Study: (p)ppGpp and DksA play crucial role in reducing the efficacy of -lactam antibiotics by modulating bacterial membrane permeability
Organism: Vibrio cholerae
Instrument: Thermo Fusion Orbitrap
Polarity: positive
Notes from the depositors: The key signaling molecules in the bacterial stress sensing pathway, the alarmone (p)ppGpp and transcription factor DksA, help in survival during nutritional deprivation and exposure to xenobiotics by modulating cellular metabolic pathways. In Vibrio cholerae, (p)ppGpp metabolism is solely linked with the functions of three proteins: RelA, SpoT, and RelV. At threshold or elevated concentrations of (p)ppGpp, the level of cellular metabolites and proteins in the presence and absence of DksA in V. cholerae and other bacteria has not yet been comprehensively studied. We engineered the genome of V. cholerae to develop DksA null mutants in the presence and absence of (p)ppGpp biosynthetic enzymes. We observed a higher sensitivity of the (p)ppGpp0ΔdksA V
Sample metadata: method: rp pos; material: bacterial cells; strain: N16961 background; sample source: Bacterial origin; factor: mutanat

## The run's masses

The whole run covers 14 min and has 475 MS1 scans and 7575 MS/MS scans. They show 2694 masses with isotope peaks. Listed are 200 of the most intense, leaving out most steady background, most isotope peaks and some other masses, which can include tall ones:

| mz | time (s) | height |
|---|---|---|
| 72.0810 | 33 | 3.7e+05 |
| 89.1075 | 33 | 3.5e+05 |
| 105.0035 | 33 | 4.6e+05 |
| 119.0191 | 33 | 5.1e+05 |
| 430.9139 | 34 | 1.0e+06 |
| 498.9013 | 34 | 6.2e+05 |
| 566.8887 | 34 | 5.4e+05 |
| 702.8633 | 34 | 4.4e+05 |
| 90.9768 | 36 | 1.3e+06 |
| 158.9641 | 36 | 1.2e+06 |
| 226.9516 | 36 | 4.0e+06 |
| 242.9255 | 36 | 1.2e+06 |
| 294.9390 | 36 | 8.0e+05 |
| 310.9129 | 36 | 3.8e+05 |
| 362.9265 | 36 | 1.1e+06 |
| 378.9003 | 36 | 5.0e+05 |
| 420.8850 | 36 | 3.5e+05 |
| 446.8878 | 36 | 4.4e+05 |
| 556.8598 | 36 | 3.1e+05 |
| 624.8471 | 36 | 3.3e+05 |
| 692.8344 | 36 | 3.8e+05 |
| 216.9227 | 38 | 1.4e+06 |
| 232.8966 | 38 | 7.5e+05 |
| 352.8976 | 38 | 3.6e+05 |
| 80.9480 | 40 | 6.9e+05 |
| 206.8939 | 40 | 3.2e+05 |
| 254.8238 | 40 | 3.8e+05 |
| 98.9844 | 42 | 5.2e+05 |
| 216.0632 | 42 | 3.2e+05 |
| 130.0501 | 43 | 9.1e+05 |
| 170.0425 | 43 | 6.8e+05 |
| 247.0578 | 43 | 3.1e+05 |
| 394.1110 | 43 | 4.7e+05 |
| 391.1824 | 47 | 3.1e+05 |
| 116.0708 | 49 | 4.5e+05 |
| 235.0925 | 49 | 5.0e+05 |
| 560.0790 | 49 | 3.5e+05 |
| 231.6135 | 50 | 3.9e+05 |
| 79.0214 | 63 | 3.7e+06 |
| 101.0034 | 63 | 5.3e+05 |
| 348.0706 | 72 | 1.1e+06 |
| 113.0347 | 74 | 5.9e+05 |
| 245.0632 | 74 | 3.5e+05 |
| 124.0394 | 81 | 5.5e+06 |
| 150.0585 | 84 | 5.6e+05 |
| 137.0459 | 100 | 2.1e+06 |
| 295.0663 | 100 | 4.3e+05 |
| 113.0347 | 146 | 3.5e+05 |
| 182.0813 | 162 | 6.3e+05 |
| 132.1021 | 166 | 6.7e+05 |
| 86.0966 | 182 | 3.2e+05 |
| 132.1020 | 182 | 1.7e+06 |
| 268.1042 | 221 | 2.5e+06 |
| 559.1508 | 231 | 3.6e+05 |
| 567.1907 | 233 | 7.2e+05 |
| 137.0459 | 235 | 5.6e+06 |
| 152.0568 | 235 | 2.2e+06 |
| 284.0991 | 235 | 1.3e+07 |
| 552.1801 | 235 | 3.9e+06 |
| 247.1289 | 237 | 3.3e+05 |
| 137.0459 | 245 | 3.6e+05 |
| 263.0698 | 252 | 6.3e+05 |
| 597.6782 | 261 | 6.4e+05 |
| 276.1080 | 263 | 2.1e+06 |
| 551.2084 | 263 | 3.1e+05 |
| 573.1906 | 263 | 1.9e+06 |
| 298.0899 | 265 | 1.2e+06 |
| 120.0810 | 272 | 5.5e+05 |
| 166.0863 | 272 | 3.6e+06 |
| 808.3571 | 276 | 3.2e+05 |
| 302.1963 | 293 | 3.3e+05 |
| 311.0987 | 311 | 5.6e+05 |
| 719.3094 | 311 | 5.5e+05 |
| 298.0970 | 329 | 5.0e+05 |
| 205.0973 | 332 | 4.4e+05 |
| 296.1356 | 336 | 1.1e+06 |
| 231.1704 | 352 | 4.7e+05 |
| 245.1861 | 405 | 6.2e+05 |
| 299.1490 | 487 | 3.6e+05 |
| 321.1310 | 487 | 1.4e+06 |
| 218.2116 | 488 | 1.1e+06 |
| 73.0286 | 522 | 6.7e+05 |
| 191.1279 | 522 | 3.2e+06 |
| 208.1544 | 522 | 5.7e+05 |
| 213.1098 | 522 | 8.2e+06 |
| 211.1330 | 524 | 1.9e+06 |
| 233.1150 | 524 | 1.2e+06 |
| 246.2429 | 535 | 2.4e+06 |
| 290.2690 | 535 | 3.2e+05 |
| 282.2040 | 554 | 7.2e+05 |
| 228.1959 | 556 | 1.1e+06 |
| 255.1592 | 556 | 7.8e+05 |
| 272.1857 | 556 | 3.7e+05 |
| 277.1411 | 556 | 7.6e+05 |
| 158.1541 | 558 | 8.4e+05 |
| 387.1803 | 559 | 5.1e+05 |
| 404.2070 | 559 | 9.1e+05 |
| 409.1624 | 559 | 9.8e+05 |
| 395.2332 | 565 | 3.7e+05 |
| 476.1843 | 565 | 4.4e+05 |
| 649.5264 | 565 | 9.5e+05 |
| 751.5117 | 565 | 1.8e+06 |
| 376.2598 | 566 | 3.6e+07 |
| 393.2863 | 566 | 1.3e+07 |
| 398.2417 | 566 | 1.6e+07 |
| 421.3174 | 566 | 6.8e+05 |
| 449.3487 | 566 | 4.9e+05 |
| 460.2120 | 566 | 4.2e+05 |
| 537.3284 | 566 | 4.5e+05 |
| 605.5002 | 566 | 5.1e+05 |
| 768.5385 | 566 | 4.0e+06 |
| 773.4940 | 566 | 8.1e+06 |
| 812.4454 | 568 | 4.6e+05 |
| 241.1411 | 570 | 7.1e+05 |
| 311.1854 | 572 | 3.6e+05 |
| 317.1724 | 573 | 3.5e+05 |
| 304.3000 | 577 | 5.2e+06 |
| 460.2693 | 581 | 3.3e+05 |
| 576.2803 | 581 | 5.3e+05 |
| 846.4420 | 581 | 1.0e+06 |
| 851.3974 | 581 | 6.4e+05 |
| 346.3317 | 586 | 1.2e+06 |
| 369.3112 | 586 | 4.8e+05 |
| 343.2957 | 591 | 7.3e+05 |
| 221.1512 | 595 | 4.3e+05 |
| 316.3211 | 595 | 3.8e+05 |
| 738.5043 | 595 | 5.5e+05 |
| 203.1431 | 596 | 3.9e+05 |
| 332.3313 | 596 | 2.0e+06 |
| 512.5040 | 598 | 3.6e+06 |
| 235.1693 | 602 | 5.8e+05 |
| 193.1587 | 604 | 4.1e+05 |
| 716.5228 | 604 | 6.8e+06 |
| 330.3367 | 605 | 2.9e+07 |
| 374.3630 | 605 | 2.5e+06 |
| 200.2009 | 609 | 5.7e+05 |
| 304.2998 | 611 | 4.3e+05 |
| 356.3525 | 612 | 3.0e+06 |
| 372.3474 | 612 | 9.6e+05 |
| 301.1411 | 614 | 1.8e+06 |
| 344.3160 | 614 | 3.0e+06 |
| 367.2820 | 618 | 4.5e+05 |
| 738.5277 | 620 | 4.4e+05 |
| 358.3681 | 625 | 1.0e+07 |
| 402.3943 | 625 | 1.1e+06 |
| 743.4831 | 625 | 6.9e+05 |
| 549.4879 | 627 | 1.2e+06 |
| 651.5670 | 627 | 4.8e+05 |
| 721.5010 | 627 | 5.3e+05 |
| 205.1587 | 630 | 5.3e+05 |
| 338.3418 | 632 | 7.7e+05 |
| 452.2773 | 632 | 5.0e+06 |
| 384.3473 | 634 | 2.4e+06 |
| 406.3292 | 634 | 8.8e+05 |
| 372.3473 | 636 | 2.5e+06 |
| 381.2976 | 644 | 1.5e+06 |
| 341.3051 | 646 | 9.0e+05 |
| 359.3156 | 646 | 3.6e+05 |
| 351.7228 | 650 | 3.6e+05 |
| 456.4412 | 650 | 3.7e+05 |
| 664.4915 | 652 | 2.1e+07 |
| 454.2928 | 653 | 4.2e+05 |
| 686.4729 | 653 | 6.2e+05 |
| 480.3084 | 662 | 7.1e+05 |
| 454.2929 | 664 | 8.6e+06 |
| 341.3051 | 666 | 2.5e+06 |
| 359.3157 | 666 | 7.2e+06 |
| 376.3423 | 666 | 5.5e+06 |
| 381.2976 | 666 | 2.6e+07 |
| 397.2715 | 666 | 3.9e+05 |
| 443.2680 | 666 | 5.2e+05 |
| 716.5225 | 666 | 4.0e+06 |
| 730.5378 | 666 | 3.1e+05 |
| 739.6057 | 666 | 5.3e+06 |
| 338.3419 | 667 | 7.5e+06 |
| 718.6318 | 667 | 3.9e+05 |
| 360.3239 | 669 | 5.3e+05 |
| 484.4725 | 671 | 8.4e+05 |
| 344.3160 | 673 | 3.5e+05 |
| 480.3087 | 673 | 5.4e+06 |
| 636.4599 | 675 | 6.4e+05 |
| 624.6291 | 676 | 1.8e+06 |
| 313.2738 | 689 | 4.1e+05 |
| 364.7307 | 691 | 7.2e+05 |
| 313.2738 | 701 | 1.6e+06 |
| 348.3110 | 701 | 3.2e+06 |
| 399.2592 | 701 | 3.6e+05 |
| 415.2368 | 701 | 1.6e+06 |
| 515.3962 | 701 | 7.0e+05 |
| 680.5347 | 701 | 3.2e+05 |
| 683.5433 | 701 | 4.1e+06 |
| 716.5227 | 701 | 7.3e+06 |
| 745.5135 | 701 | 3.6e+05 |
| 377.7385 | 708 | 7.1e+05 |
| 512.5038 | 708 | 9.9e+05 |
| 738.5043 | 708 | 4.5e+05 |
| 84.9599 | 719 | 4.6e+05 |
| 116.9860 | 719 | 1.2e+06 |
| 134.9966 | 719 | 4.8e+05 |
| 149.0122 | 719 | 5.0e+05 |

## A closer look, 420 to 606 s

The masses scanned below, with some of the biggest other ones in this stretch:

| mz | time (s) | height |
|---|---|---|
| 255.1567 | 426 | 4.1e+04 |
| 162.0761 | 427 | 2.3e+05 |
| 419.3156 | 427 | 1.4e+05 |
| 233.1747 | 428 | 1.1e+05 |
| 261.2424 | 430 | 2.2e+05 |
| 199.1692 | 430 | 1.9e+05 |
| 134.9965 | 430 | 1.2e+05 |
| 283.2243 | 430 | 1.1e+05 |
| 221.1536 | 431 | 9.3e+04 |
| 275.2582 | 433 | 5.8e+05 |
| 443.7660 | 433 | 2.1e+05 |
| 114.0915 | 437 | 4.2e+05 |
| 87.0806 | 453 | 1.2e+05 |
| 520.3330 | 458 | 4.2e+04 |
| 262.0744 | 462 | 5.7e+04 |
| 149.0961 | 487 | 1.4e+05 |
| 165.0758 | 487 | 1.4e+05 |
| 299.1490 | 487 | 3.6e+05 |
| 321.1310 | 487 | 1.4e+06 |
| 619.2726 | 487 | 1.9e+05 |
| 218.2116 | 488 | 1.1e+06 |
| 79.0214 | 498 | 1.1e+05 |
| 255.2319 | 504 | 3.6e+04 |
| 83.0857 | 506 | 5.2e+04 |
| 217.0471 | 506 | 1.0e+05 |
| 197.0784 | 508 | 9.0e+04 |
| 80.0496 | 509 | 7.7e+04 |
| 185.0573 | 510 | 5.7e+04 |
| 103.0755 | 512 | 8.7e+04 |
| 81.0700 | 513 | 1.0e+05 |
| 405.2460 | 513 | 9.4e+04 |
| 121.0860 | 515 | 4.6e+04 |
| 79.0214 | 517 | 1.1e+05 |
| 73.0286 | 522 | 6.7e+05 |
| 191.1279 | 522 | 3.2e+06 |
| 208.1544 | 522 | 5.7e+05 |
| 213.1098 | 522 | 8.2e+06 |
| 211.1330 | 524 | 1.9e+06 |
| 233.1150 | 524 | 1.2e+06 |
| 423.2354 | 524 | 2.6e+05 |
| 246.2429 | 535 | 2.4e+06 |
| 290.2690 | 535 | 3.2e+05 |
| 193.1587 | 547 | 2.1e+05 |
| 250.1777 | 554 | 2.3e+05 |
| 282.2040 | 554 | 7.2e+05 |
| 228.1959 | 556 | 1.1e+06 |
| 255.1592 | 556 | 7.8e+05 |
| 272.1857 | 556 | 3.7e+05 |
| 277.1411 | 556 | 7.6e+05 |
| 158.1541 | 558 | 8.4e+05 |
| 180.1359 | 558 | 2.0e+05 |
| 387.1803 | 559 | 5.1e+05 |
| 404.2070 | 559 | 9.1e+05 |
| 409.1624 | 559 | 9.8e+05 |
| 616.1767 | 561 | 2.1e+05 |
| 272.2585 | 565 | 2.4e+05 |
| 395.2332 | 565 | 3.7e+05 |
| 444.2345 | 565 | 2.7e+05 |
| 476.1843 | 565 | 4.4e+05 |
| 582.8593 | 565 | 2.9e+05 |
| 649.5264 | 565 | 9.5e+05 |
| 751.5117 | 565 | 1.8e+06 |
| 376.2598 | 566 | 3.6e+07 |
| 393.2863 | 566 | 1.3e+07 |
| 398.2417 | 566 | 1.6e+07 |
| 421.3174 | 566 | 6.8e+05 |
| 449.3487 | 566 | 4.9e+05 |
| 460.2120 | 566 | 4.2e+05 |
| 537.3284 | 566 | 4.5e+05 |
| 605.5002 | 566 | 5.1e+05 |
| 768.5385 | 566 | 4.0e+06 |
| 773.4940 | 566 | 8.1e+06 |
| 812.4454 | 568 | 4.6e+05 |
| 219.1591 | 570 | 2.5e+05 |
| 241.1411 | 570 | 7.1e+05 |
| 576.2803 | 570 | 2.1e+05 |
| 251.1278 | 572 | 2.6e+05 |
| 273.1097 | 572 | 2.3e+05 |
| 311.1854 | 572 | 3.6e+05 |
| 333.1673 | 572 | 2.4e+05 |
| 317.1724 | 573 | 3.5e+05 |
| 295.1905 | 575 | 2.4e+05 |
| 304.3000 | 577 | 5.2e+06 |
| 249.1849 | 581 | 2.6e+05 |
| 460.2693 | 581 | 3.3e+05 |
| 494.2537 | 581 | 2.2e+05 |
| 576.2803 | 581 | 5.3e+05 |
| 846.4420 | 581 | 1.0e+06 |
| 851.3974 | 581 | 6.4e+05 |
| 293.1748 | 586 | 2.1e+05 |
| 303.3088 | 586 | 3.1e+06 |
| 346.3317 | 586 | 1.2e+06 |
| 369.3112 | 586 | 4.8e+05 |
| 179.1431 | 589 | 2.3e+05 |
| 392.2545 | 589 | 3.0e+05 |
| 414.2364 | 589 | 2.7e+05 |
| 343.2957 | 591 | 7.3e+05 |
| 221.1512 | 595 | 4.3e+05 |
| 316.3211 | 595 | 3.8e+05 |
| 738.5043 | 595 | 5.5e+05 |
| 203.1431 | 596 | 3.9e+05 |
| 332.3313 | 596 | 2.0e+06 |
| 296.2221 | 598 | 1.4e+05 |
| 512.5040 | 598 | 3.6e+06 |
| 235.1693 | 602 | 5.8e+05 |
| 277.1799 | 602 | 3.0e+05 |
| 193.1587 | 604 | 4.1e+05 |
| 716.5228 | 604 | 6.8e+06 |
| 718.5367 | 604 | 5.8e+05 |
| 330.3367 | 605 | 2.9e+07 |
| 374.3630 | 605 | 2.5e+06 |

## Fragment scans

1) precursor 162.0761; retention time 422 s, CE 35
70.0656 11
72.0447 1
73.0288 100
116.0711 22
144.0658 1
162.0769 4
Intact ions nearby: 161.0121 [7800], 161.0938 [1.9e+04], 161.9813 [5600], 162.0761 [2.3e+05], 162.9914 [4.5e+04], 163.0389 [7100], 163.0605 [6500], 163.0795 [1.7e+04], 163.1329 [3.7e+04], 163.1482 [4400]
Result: Composition C6H12NO4+; not identified further.
Peaks:
- 70.0656 = C4H8N+ (C2H4O4 lost)
- 73.0288 = C3H5O2+ (C3H7NO2 lost)
- 116.0711 = C5H10NO2+ (CH2O2 lost)
- 162.0769 = precursor

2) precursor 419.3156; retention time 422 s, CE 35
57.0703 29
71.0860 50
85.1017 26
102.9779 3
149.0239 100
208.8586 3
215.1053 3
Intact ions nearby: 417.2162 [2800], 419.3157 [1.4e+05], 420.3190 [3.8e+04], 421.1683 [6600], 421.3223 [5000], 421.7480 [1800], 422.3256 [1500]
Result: Formula C26H42O4 ([M+H]+), rings plus double bonds: 6. No structure assigned.
Peaks:
- 57.0703 = C4H9+
- 71.0860 = C5H11+
- 85.1017 = C6H13+
- 149.0239 = C8H5O3+

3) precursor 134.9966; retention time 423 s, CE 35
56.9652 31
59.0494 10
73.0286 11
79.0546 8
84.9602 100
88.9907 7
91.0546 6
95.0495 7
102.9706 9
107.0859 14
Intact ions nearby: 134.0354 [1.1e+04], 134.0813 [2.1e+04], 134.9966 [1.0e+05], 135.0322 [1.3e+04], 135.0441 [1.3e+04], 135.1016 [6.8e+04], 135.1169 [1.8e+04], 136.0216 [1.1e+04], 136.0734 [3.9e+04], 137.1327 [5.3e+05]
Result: Probably not a sample metabolite as such: calcium adduct ion, CaC2H7O4+. The spectrum may be mixed.

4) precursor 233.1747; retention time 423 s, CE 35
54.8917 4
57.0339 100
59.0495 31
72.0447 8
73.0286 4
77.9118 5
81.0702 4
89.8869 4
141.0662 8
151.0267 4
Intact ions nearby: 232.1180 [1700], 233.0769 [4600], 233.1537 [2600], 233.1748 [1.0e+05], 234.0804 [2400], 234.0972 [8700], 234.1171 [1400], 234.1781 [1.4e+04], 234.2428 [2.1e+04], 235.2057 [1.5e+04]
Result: Composition C12H25O4+; not identified further.
Peaks:
- 57.0339 = C3H5O+ (C9H20O3 lost)
- 59.0495 = C3H7O+ (C9H18O3 lost)
- 81.0702 = C6H9+
Structure candidates, most likely first:
- C=CCOCC(C)OCC(C)OCC(C)O as [M+H]+ (0.05)
- Tetrapropylene glycol, CC(O)COC(C)COC(C)COC(C)CO as [M+H-H2O]+ (0.05)
- something else (0.90)

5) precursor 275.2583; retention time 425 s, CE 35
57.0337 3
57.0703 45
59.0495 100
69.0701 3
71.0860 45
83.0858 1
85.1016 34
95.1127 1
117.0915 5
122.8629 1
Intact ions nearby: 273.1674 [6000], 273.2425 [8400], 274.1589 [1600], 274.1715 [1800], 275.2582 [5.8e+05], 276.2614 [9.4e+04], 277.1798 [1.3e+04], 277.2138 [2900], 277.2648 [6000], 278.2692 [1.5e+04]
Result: Ion C16H35O3+, likely [M+H]+ of C16H34O3; structure open.
Peaks:
- 57.0703 = C4H9+
- 59.0495 = C3H7O+
- 71.0860 = C5H11+
- 85.1016 = C6H13+ (C10H22O3 lost)
- 117.0915 = C6H13O2+ (C10H22O lost)
Structure candidates for C16H34O3 [M+H]+, most likely first:
- 1-(1-decoxypropan-2-yloxy)propan-2-ol, CCCCCCCCCCOCC(C)OCC(C)O (0.11)
- CC(C)CCCC(C)CCOCC(C)OCC(C)O (in silico) (0.08)
- something else (0.81)

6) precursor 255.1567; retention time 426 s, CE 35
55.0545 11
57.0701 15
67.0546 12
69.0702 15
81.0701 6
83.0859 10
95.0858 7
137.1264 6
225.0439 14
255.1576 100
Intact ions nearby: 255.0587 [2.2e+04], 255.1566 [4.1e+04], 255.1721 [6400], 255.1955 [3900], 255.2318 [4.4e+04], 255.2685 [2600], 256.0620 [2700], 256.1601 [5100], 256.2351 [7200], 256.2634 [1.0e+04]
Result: Composition C12H24NaO4+; not identified further. Another ion of the same compound would help confirm this.
Peaks:
- 55.0545 = C4H7+
- 57.0701 = C4H9+ (C8H15NaO4 lost)
- 67.0546 = C5H7+
- 69.0702 = C5H9+ (C7H15NaO4 lost)
- 81.0701 = C6H9+
- 83.0859 = C6H11+ (C6H13NaO4 lost)
- 95.0858 = C7H11+
- 255.1576 = precursor

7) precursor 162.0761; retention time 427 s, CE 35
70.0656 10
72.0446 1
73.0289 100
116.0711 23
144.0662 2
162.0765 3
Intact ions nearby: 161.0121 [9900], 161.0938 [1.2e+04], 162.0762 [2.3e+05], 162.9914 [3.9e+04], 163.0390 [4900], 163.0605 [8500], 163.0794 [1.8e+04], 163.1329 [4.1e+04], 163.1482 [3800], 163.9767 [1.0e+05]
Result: Composition C6H12NO4+; not identified further.
Peaks:
- 70.0656 = C4H8N+ (C2H4O4 lost)
- 73.0289 = C3H5O2+ (C3H7NO2 lost)
- 116.0711 = C5H10NO2+ (CH2O2 lost)
- 162.0765 = precursor

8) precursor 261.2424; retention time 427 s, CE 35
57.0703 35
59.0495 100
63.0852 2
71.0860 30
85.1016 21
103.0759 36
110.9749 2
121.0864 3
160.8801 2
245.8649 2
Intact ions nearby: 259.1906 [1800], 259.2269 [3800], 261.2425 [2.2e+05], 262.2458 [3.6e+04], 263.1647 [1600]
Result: Ion C15H33O3+, likely [M+H]+ of C15H32O3; structure open. Class: Organooxygen compounds.
Peaks:
- 57.0703 = C4H9+
- 59.0495 = C3H7O+
- 71.0860 = C5H11+ (C10H22O3 lost)
- 85.1016 = C6H13+ (C9H20O3 lost)
- 103.0759 = C5H11O2+ (C10H22O lost)
Structure candidates for C15H32O3 [M+H]+, most likely first:
- 1-[2-(2-methoxyethoxy)ethoxy]decane, CCCCCCCCCCOCCOCCOC (0.45)
- something else (0.55)

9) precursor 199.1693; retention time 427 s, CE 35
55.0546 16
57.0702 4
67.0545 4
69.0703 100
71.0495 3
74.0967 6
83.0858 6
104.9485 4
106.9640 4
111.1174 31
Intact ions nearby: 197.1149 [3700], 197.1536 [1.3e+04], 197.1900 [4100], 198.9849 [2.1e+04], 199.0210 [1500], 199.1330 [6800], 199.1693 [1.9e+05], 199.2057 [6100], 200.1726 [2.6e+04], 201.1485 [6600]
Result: Composition C12H23O2+; not identified further.
Peaks:
- 55.0546 = C4H7+ (C8H16O2 lost)
- 57.0702 = C4H9+ (C8H14O2 lost)
- 69.0703 = C5H9+ (C7H14O2 lost)
- 83.0858 = C6H11+ (C6H12O2 lost)
- 111.1174 = C8H15+ (C4H8O2 lost)

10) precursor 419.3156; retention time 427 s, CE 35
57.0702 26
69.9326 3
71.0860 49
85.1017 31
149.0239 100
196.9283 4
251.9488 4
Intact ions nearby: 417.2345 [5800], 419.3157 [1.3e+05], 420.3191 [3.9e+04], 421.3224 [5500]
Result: Formula C26H42O4 ([M+H]+), rings plus double bonds: 6. No structure assigned.
Peaks:
- 57.0702 = C4H9+
- 71.0860 = C5H11+
- 85.1017 = C6H13+
- 149.0239 = C8H5O3+

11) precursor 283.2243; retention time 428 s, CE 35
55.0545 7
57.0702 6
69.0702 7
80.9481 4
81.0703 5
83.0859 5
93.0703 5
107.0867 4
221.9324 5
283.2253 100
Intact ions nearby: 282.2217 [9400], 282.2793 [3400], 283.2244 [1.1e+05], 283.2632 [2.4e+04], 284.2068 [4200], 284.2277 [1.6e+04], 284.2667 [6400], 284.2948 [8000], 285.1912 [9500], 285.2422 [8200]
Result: Ion C15H32NaO3+, likely [M+Na]+ of C15H32O3; structure open. Class: Organooxygen compounds. Another ion of the same compound would help confirm this.
Peaks:
- 55.0545 = C4H7+
- 57.0702 = C4H9+
- 69.0702 = C5H9+
- 81.0703 = C6H9+
- 83.0859 = C6H11+
- 93.0703 = C7H9+
- 107.0867 = C8H11+
- 283.2253 = precursor

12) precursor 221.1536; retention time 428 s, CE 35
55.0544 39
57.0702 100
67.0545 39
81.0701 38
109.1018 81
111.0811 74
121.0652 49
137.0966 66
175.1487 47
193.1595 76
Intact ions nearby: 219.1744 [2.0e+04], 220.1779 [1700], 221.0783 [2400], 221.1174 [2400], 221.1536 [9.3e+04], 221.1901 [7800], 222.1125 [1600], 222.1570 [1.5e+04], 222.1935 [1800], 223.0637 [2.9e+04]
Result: Composition C14H21O2+; not identified further.
Peaks:
- 55.0544 = C4H7+ (C10H14O2 lost)
- 57.0702 = C4H9+ (C10H12O2 lost)
- 67.0545 = C5H7+ (C9H14O2 lost)
- 81.0701 = C6H9+ (C8H12O2 lost)
- 109.1018 = C8H13+ (C6H8O2 lost)
- 111.0811 = C7H11O+ (C7H10O lost)
- 121.0652 = C8H9O+ (C6H12O lost)
- 137.0966 = C9H13O+ (C5H8O lost)
- 175.1487 = C13H19+ (CH2O2 lost)
- 193.1595 = C13H21O+ (CO lost)

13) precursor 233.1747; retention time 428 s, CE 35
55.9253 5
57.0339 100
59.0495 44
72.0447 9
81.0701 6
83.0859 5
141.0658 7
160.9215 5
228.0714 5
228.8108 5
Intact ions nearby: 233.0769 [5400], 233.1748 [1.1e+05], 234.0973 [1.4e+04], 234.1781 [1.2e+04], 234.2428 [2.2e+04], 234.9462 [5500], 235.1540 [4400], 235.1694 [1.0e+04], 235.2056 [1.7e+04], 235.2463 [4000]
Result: Composition C12H25O4+; not identified further.
Peaks:
- 57.0339 = C3H5O+ (C9H20O3 lost)
- 59.0495 = C3H7O+ (C9H18O3 lost)
- 81.0701 = C6H9+
- 83.0859 = C6H11+ (C6H14O4 lost)
Structure candidates, most likely first:
- C=CCOCC(C)OCC(C)OCC(C)O as [M+H]+ (0.05)
- Tetrapropylene glycol, CC(O)COC(C)COC(C)COC(C)CO as [M+H-H2O]+ (0.05)
- something else (0.90)

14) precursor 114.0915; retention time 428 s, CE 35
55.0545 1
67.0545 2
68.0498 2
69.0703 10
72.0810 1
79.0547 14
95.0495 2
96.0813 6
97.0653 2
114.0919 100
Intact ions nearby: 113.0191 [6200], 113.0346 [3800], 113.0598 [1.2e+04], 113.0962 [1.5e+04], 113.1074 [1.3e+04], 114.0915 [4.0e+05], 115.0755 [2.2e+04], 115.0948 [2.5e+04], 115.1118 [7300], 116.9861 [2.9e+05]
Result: Composition C6H12NO+; not identified further.
Peaks:
- 55.0545 = C4H7+ (C2H5NO lost)
- 67.0545 = C5H7+ (CH5NO lost)
- 68.0498 = C4H6N+ (C2H6O lost)
- 69.0703 = C5H9+ (CH3NO lost)
- 72.0810 = C4H10N+ (C2H2O lost)
- 79.0547 = C6H7+ (H2O + NH3 lost)
- 96.0813 = C6H10N+ (H2O lost)
- 97.0653 = C6H9O+ (NH3 lost)
- 114.0919 = precursor

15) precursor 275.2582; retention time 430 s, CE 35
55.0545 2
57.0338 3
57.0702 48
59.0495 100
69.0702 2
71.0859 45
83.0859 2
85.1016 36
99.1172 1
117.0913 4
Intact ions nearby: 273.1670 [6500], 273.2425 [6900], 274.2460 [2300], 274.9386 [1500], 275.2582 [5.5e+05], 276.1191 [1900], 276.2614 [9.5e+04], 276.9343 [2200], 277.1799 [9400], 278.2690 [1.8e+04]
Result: Ion C16H35O3+, likely [M+H]+ of C16H34O3; structure open.
Peaks:
- 57.0702 = C4H9+
- 59.0495 = C3H7O+
- 71.0859 = C5H11+
- 85.1016 = C6H13+ (C10H22O3 lost)
- 117.0913 = C6H13O2+ (C10H22O lost)
Structure candidates for C16H34O3 [M+H]+, most likely first:
- 1-(1-decoxypropan-2-yloxy)propan-2-ol, CCCCCCCCCCOCC(C)OCC(C)O (0.11)
- CC(C)CCCC(C)CCOCC(C)OCC(C)O (in silico) (0.08)
- something else (0.81)

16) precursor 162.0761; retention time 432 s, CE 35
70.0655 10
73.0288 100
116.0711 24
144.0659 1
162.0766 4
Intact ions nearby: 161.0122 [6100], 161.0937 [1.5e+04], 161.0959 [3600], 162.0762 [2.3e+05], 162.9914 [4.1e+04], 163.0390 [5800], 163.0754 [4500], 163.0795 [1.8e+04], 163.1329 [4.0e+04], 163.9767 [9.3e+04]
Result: Composition C6H12NO4+; not identified further.
Peaks:
- 70.0655 = C4H8N+ (C2H4O4 lost)
- 73.0288 = C3H5O2+ (C3H7NO2 lost)
- 116.0711 = C5H10NO2+ (CH2O2 lost)
- 162.0766 = precursor

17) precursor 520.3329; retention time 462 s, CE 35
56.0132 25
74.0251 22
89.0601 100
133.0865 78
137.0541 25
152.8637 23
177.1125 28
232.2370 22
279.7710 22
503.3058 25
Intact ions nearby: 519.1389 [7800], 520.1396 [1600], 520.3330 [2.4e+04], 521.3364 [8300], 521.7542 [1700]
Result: Composition C22H50NO12+; not identified further.
Peaks:
- 89.0601 = C4H9O2+
- 133.0865 = C6H13O3+
- 177.1125 = C8H17O4+

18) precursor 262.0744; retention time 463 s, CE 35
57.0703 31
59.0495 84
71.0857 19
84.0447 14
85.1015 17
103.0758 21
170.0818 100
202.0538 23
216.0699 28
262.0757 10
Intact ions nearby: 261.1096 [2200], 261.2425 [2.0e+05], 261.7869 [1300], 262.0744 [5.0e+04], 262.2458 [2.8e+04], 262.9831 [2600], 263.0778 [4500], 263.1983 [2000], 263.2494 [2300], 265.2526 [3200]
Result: Composition C10H16NO5S+; not identified further. Class: Carboxylic acids and derivatives.
Peaks:
- 57.0703 = C4H9+
- 59.0495 = C3H7O+
- 71.0857 = C5H11+ (C5H5NO5S lost)
- 84.0447 = C4H6NO+ (C6H10O4S lost)
- 85.1015 = C6H13+ (C4H3NO5S lost)
- 103.0758 = C5H11O2+ (C5H5NO3S lost)
- 170.0818 = C8H12NO3+ (C2H4O2S lost)
- 202.0538 = C8H12NO3S+ (C2H4O2 lost)
- 216.0699 = C9H14NO3S+ (CH2O2 lost)
- 262.0757 = precursor

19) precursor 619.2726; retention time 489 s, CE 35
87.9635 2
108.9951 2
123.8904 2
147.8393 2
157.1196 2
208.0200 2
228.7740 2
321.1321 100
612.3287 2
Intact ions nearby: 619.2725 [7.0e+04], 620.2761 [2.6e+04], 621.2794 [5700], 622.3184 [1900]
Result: Best ion formula, uncertain: C30H44NaO12+.
Peaks:
- 321.1321 = C15H22NaO6+

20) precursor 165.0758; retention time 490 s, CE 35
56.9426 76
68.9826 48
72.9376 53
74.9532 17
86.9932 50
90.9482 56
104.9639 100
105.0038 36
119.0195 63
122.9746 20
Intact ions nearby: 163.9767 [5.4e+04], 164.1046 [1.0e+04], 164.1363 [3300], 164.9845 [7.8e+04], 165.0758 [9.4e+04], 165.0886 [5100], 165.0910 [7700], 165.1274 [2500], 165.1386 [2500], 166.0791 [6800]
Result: Ion C6H13O5+, likely [M+H]+ of C6H12O5; structure open. Much of the strong signal is not assigned to this ion. The spectrum may be mixed.

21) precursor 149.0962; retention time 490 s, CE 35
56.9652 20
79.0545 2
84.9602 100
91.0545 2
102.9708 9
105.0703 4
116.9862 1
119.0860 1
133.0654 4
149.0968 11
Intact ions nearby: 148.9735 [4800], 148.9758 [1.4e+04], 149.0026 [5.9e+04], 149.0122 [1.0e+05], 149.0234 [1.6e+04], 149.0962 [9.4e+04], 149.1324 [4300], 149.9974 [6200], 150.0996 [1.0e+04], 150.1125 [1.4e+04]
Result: Best ion formula, uncertain: C10H13O+. Much of the strong signal is not assigned to this ion. The spectrum may be mixed.

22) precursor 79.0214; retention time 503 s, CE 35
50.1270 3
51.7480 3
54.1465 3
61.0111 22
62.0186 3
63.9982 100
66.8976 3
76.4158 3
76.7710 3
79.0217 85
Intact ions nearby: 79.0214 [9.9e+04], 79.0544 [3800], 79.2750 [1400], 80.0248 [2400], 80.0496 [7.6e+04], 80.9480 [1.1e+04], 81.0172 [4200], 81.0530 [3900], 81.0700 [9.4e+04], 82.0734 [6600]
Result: Dimethyl sulfoxide, C[S+](C)[O-]; C2H6OS, [M+H]+. No standard was run.
Peaks:
- 61.0111 = C2H5S+ (H2O lost)
- 79.0217 = precursor
Structure candidates for C2H6OS [M+H]+, most likely first:
- Dimethyl sulfoxide, C[S+](C)[O-] (0.90)
- something else (0.10)

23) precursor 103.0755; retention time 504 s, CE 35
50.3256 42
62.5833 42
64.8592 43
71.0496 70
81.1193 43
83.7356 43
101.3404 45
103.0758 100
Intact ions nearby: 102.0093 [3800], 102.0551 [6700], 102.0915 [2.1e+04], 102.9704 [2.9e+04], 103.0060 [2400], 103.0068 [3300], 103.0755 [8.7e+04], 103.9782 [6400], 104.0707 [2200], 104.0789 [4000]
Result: Composition C5H11O2+; not identified further. This scan alone may not settle the call. Much of the strong signal is not assigned to this ion.

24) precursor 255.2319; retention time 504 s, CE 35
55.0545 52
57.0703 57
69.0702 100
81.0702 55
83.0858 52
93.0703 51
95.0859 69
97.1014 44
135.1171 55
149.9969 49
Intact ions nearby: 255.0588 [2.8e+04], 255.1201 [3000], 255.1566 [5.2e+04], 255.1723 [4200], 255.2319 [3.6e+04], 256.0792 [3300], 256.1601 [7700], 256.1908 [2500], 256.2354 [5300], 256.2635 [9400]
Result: Likely the lipid FA 16:1 (C16H30O2, [M+H]+). The spectrum may be mixed.
Peaks:
- 55.0545 = C4H7+
- 57.0703 = C4H9+ (C12H22O2 lost)
- 69.0702 = C5H9+ (C11H22O2 lost)
- 81.0702 = C6H9+ (C10H22O2 lost)
- 83.0858 = C6H11+ (C10H20O2 lost)
- 93.0703 = C7H9+
- 95.0859 = C7H11+ (C9H20O2 lost)
- 97.1014 = C7H13+ (C9H18O2 lost)
- 135.1171 = C10H15+

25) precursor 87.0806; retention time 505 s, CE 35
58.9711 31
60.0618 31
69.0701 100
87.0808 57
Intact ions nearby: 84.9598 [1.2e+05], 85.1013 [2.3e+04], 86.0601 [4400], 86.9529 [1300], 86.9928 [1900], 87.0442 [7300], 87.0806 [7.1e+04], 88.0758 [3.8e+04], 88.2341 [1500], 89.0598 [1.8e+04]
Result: Ion C5H11O+, likely [M+H]+ of C5H10O; structure open.
Peaks:
- 69.0701 = C5H9+ (H2O lost)
- 87.0808 = precursor
Structure candidates for C5H10O [M+H]+, most likely first:
- Cyclopentanol, OC1CCCC1 (0.33)
- 2-methyl-3-buten-2-ol, C=CC(C)(C)O (0.10)
- 2-Methyltetrahydrofuran, CC1CCCO1 (0.05)
- something else (0.52)

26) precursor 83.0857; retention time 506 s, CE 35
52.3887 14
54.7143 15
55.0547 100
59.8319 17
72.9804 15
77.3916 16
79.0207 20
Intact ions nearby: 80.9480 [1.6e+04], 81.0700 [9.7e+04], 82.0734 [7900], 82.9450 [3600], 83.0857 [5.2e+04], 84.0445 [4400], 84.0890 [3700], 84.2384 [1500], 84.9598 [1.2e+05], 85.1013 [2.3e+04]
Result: Composition C6H11+; not identified further. May be an in-source fragment.
Peaks:
- 55.0547 = C4H7+ (C2H4 lost)

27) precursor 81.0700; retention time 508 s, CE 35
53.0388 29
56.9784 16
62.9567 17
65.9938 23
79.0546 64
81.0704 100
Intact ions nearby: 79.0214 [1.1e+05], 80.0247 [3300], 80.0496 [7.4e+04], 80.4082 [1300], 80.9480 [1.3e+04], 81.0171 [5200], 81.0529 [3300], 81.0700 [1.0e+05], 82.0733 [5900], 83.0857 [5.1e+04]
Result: Composition C6H9+; not identified further. May be an in-source fragment.

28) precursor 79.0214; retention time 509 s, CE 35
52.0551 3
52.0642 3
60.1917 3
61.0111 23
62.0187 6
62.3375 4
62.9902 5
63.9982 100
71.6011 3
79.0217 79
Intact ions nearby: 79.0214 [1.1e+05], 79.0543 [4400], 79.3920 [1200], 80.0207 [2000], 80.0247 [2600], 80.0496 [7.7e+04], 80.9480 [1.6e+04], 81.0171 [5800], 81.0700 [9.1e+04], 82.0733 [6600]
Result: [M+H]+ of C2H6OS, probably Dimethyl sulfoxide, C[S+](C)[O-]. This scan alone may not settle the call.
Peaks:
- 61.0111 = C2H5S+ (H2O lost)
- 62.9902 = CH3OS+ (CH4 lost)
- 79.0217 = precursor
Structure candidates for C2H6OS [M+H]+, most likely first:
- Dimethyl sulfoxide, C[S+](C)[O-] (0.84)
- something else (0.16)

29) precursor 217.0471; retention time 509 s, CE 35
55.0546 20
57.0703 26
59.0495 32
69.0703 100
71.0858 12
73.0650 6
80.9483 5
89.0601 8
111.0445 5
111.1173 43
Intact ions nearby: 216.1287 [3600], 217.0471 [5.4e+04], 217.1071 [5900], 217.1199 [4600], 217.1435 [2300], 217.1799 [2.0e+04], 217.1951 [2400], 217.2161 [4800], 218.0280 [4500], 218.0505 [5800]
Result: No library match. No confident formula. Small ions: 111.0445 C6H7O2+, 89.0601 C4H9O2+, 73.0650 C4H9O+, 59.0495 C3H7O+, 57.0703 C4H9+, 55.0546 C4H7+.

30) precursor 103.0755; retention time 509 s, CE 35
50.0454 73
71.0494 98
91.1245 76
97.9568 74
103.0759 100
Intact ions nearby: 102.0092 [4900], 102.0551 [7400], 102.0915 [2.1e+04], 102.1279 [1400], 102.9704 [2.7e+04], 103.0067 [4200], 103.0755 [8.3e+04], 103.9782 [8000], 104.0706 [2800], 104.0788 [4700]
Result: Ion C5H11O2+, likely [M+H]+ of C5H10O2; structure open. Much of the strong signal is not assigned to this ion.

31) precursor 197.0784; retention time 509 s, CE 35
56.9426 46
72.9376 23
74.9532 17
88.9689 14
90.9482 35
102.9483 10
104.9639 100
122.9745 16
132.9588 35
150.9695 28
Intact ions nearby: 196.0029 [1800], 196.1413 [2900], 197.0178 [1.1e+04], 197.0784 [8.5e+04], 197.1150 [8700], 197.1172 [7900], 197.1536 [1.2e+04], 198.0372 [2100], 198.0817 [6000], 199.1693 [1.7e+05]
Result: Likely inorganic or metal-containing ion.

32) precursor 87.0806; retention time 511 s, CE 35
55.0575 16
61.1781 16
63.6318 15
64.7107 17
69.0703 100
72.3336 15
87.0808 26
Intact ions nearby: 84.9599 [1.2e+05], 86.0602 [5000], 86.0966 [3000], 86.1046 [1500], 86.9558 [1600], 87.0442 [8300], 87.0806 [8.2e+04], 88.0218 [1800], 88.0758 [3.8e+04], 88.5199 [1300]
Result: Ion C5H11O+, likely [M+H]+ of C5H10O; structure open. Class: Organooxygen compounds.
Peaks:
- 69.0703 = C5H9+ (H2O lost)
- 87.0808 = precursor
Structure candidates for C5H10O [M+H]+, most likely first:
- Pentanal, CCCCC=O (0.20)
- Isovaleraldehyde, CC(C)CC=O (0.07)
- 2-methylbutanal, CCC(C)C=O (0.06)
- 2-methyl-3-buten-2-ol, C=CC(C)(C)O (0.05)
- something else (0.62)

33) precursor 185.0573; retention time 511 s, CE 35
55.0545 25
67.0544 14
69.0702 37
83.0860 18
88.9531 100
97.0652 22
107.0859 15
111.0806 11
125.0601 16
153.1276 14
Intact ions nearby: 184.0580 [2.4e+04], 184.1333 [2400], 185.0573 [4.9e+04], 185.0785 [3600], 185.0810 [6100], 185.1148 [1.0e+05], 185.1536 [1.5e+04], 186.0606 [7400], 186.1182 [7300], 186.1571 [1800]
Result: Composition C10H10NaO2+; not identified further. Another ion of the same compound would help confirm this. Much of the strong signal is not assigned to this ion. The spectrum may be mixed.

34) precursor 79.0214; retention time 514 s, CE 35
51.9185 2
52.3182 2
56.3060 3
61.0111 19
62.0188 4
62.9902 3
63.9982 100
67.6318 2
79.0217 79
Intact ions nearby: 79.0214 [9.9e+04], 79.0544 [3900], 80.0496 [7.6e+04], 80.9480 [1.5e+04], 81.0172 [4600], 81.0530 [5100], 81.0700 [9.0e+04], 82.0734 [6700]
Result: Dimethyl sulfoxide, C[S+](C)[O-]; C2H6OS, [M+H]+. No standard was run.
Peaks:
- 61.0111 = C2H5S+ (H2O lost)
- 79.0217 = precursor
Structure candidates for C2H6OS [M+H]+, most likely first:
- Dimethyl sulfoxide, C[S+](C)[O-] (0.90)
- something else (0.10)

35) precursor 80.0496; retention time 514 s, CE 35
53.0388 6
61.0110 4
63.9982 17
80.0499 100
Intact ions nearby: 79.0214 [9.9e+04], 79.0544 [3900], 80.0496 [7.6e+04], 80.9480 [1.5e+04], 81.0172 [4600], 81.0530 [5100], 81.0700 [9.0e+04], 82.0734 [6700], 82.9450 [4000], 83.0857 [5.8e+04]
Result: Best ion formula, uncertain: C5H6N+.

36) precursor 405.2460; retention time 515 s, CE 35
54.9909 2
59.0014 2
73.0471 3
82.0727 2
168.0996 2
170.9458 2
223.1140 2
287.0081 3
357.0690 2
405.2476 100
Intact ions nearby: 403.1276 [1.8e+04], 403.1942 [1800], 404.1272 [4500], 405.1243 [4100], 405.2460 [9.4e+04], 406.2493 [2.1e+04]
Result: Best ion formula, uncertain: C18H38NaO8+. Another ion of the same compound would help confirm this.

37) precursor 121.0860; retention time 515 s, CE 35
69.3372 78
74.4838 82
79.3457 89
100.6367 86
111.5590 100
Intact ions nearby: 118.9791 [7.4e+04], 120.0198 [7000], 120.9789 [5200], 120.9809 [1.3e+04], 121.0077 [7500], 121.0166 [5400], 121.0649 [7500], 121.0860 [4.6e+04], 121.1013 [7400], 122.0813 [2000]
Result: Best ion formula, uncertain: C5H13O3+. This scan alone may not settle the call. Much of the strong signal is not assigned to this ion. The spectrum may be mixed.

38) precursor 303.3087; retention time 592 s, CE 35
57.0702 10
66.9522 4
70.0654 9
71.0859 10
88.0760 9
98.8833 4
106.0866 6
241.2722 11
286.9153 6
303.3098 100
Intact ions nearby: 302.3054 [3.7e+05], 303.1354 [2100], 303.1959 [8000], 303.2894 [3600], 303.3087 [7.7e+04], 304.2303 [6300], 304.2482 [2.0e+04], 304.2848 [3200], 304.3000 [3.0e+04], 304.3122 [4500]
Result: Composition C18H40NO2+; not identified further. What was isolated is the M+1 isotope of that ion.

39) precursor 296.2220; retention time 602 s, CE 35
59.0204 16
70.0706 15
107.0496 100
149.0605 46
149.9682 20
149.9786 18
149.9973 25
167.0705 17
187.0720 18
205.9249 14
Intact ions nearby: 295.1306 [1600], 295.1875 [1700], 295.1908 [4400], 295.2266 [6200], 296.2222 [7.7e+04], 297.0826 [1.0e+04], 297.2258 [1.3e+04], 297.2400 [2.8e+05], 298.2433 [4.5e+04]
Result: Best ion formula, uncertain: C17H30NO3+.
Peaks:
- 107.0496 = C7H7O+ (C10H23NO2 lost)
- 149.0605 = C9H9O2+
- 167.0705 = C9H11O3+ (C8H19N lost)

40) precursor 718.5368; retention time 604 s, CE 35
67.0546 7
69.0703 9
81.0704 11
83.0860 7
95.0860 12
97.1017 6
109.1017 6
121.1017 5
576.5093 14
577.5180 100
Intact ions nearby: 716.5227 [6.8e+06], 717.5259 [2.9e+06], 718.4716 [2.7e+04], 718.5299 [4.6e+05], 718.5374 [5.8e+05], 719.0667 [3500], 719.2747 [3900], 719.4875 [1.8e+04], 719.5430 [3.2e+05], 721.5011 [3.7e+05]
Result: Composition C39H77NO8P+; not identified further.

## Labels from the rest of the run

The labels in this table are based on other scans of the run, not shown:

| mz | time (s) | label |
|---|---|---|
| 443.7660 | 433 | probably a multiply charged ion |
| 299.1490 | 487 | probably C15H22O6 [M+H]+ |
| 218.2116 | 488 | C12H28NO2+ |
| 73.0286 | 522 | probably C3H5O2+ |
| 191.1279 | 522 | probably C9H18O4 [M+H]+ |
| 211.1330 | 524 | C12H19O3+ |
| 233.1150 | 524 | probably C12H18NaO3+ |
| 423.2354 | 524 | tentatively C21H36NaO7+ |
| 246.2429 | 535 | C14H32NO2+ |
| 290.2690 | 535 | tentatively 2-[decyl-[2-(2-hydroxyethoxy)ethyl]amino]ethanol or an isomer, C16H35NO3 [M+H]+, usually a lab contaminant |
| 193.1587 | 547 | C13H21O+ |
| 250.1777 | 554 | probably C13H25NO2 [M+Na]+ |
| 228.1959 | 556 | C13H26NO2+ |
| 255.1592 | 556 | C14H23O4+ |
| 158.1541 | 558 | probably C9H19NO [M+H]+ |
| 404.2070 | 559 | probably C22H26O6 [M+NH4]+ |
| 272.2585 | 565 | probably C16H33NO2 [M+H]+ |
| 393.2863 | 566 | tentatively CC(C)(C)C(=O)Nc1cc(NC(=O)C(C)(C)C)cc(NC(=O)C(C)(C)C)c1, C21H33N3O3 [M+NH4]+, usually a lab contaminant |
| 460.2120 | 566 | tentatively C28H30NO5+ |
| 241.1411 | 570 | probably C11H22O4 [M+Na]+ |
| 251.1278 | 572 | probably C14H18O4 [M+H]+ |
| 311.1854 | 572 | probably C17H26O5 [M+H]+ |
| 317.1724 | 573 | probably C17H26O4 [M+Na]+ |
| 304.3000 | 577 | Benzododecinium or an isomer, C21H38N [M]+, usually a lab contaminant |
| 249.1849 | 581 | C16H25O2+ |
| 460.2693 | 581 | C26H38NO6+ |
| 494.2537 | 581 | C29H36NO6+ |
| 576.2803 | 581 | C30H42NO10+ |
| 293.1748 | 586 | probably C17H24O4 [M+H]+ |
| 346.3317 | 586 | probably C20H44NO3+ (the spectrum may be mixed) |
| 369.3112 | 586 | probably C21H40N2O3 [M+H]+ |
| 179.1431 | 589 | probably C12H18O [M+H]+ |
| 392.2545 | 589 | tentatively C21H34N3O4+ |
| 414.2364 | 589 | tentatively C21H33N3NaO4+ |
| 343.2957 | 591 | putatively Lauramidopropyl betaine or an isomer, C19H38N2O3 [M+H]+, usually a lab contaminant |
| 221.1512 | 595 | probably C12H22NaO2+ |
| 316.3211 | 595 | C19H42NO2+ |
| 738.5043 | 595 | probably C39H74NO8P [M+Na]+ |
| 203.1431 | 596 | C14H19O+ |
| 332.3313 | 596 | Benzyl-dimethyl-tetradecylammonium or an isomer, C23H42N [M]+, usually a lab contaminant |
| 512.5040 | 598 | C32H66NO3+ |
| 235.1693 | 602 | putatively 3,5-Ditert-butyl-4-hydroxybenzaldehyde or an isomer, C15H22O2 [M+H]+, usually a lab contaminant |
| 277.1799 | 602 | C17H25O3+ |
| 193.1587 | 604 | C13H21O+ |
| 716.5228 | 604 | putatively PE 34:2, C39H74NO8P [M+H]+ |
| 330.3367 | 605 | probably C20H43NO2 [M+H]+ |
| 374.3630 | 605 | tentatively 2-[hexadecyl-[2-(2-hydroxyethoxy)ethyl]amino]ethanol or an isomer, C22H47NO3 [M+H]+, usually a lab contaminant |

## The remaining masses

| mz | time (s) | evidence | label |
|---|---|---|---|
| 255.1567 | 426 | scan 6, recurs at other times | probably C12H24NaO4+ (perhaps background, or a peak's tail) |
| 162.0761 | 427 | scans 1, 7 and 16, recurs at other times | C6H12NO4+ (perhaps background, or a peak's tail) |
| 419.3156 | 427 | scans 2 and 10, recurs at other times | probably C26H42O4 [M+H]+ (perhaps background, or a peak's tail) |
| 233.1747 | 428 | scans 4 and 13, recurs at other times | C12H25O4+ (perhaps background, or a peak's tail) |
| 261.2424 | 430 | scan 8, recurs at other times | probably C15H32O3 [M+H]+ (perhaps background, or a peak's tail) |
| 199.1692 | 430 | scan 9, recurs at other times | C12H23O2+ (perhaps background, or a peak's tail) |
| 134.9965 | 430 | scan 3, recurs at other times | probably a calcium adduct ion (perhaps background, or a peak's tail) |
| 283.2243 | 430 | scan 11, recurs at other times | probably C15H32O3 [M+Na]+ (perhaps background, or a peak's tail) |
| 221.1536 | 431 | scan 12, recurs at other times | C14H21O2+ (perhaps background, or a peak's tail) |
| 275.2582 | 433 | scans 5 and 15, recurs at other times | probably C16H34O3 [M+H]+ (perhaps background, or a peak's tail) |
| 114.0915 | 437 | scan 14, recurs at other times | C6H12NO+ (perhaps background, or a peak's tail) |
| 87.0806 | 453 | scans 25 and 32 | probably C5H10O [M+H]+ |
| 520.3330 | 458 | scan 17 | C22H50NO12+, in a PEG-type series, so probably a contaminant |
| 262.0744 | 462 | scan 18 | C10H16NO5S+ |
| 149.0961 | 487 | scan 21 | tentatively C10H13O+ (the spectrum may be mixed) |
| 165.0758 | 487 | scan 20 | probably C6H12O5 [M+H]+ (the spectrum may be mixed) |
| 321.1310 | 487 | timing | probably [M+Na]+ of the molecule that gives 299.1490 (C15H22O6) |
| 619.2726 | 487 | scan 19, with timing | probably [2M+Na]+ of the molecule that gives 299.1490 (C15H22O6) |
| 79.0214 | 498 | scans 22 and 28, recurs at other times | Dimethyl sulfoxide, C2H6OS [M+H]+, usually a lab contaminant (perhaps background, or a peak's tail) |
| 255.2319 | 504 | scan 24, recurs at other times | likely FA 16:1, C16H30O2 [M+H]+ (the spectrum may be mixed) (perhaps background, or a peak's tail) |
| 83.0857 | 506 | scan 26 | C6H11+ |
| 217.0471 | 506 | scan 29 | no label |
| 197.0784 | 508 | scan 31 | probably an inorganic or metal-containing ion |
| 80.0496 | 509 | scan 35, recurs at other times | tentatively C5H6N+ (perhaps background, or a peak's tail) |
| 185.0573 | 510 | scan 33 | probably C10H10NaO2+ (the spectrum may be mixed) |
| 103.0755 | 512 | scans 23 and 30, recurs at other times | probably C5H10O2 [M+H]+ (the spectrum may be mixed) (perhaps background, or a peak's tail) |
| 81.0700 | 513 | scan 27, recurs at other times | probably C6H9+ (perhaps background, or a peak's tail) |
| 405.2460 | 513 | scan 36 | tentatively C18H38NaO8+ |
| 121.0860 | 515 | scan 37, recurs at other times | tentatively C5H13O3+ (the spectrum may be mixed) (perhaps background, or a peak's tail) |
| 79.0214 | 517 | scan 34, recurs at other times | Dimethyl sulfoxide, C2H6OS [M+H]+, usually a lab contaminant (perhaps background, or a peak's tail) |
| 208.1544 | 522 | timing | probably [M+NH4]+ of the molecule that gives 191.1279 (C9H18O4) |
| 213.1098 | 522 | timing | probably [M+Na]+ of the molecule that gives 191.1279 (C9H18O4) |
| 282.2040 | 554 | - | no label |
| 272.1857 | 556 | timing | probably [M+NH4]+ of the molecule that gives 255.1592 (C14H22O4) |
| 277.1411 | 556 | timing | probably [M+Na]+ of the molecule that gives 255.1592 (C14H22O4) |
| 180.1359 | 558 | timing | probably [M+Na]+ of the molecule that gives 158.1541 (C9H19NO) |
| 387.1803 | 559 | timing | probably [M+H]+ of the molecule that gives 404.2070 (C22H26O6) |
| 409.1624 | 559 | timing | probably [M+Na]+ of the molecule that gives 404.2070 (C22H26O6) |
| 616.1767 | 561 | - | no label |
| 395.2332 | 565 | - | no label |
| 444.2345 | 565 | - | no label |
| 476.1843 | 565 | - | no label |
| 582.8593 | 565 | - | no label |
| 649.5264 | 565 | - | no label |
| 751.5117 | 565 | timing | probably [2M+H]+ of the molecule that gives 393.2863 (C21H33N3O3), usually a lab contaminant |
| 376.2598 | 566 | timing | probably [M+H]+ of the molecule that gives 393.2863 (C21H33N3O3), usually a lab contaminant |
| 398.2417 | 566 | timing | probably [M+Na]+ of the molecule that gives 393.2863 (C21H33N3O3), usually a lab contaminant |
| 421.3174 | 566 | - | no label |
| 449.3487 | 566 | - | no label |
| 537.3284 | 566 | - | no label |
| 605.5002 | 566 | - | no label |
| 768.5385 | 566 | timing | probably [2M+NH4]+ of the molecule that gives 393.2863 (C21H33N3O3), usually a lab contaminant |
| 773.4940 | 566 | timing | probably [2M+Na]+ of the molecule that gives 393.2863 (C21H33N3O3), usually a lab contaminant |
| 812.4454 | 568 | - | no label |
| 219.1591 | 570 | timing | probably [M+H]+ of the molecule that gives 241.1411 (C11H22O4) |
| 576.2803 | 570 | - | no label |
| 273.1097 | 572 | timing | probably [M+Na]+ of the molecule that gives 251.1278 (C14H18O4) |
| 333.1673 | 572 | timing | probably [M+Na]+ of the molecule that gives 311.1854 (C17H26O5) |
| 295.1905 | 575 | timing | probably [M+H]+ of the molecule that gives 317.1724 (C17H26O4) |
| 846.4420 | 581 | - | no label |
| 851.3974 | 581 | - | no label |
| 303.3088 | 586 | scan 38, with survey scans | probably an isotope peak of 302.3055 |
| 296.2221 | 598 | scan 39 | tentatively C17H30NO3+ |
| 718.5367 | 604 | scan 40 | probably C39H77NO8P+ |

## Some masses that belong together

- At 487 s, 3 masses probably come from one molecule, C15H22O6: 299.1490 [M+H]+, 321.1310 [M+Na]+ and 619.2726 [2M+Na]+.
- At 522 s, 3 masses probably come from one molecule, C9H18O4: 191.1279 [M+H]+, 213.1098 [M+Na]+ and 208.1544 [M+NH4]+.
- At 556 s, 3 masses probably come from one molecule, C14H22O4: 255.1592 [M+H]+, 277.1411 [M+Na]+ and 272.1857 [M+NH4]+.
- At 558 s, 2 masses probably come from one molecule, C9H19NO: 158.1541 [M+H]+ and 180.1359 [M+Na]+.
- At 559 s, 3 masses probably come from one molecule, C22H26O6: 404.2070 [M+NH4]+, 387.1803 [M+H]+ and 409.1624 [M+Na]+.
- At 566 s, 6 masses probably come from one molecule, tentatively CC(C)(C)C(=O)Nc1cc(NC(=O)C(C)(C)C)cc(NC(=O)C(C)(C)C)c1 (C21H33N3O3), usually a lab contaminant: 393.2863 [M+NH4]+, 376.2598 [M+H]+, 398.2417 [M+Na]+, 751.5117 [2M+H]+, 773.4940 [2M+Na]+ and 768.5385 [2M+NH4]+.
- At 570 s, 2 masses probably come from one molecule, C11H22O4: 241.1411 [M+Na]+ and 219.1591 [M+H]+.
- At 572 s, 2 masses probably come from one molecule, C17H26O5: 311.1854 [M+H]+ and 333.1673 [M+Na]+.
- At 572 s, 2 masses probably come from one molecule, C14H18O4: 251.1278 [M+H]+ and 273.1097 [M+Na]+.
- At 573 s, 2 masses probably come from one molecule, C17H26O4: 317.1724 [M+Na]+ and 295.1905 [M+H]+.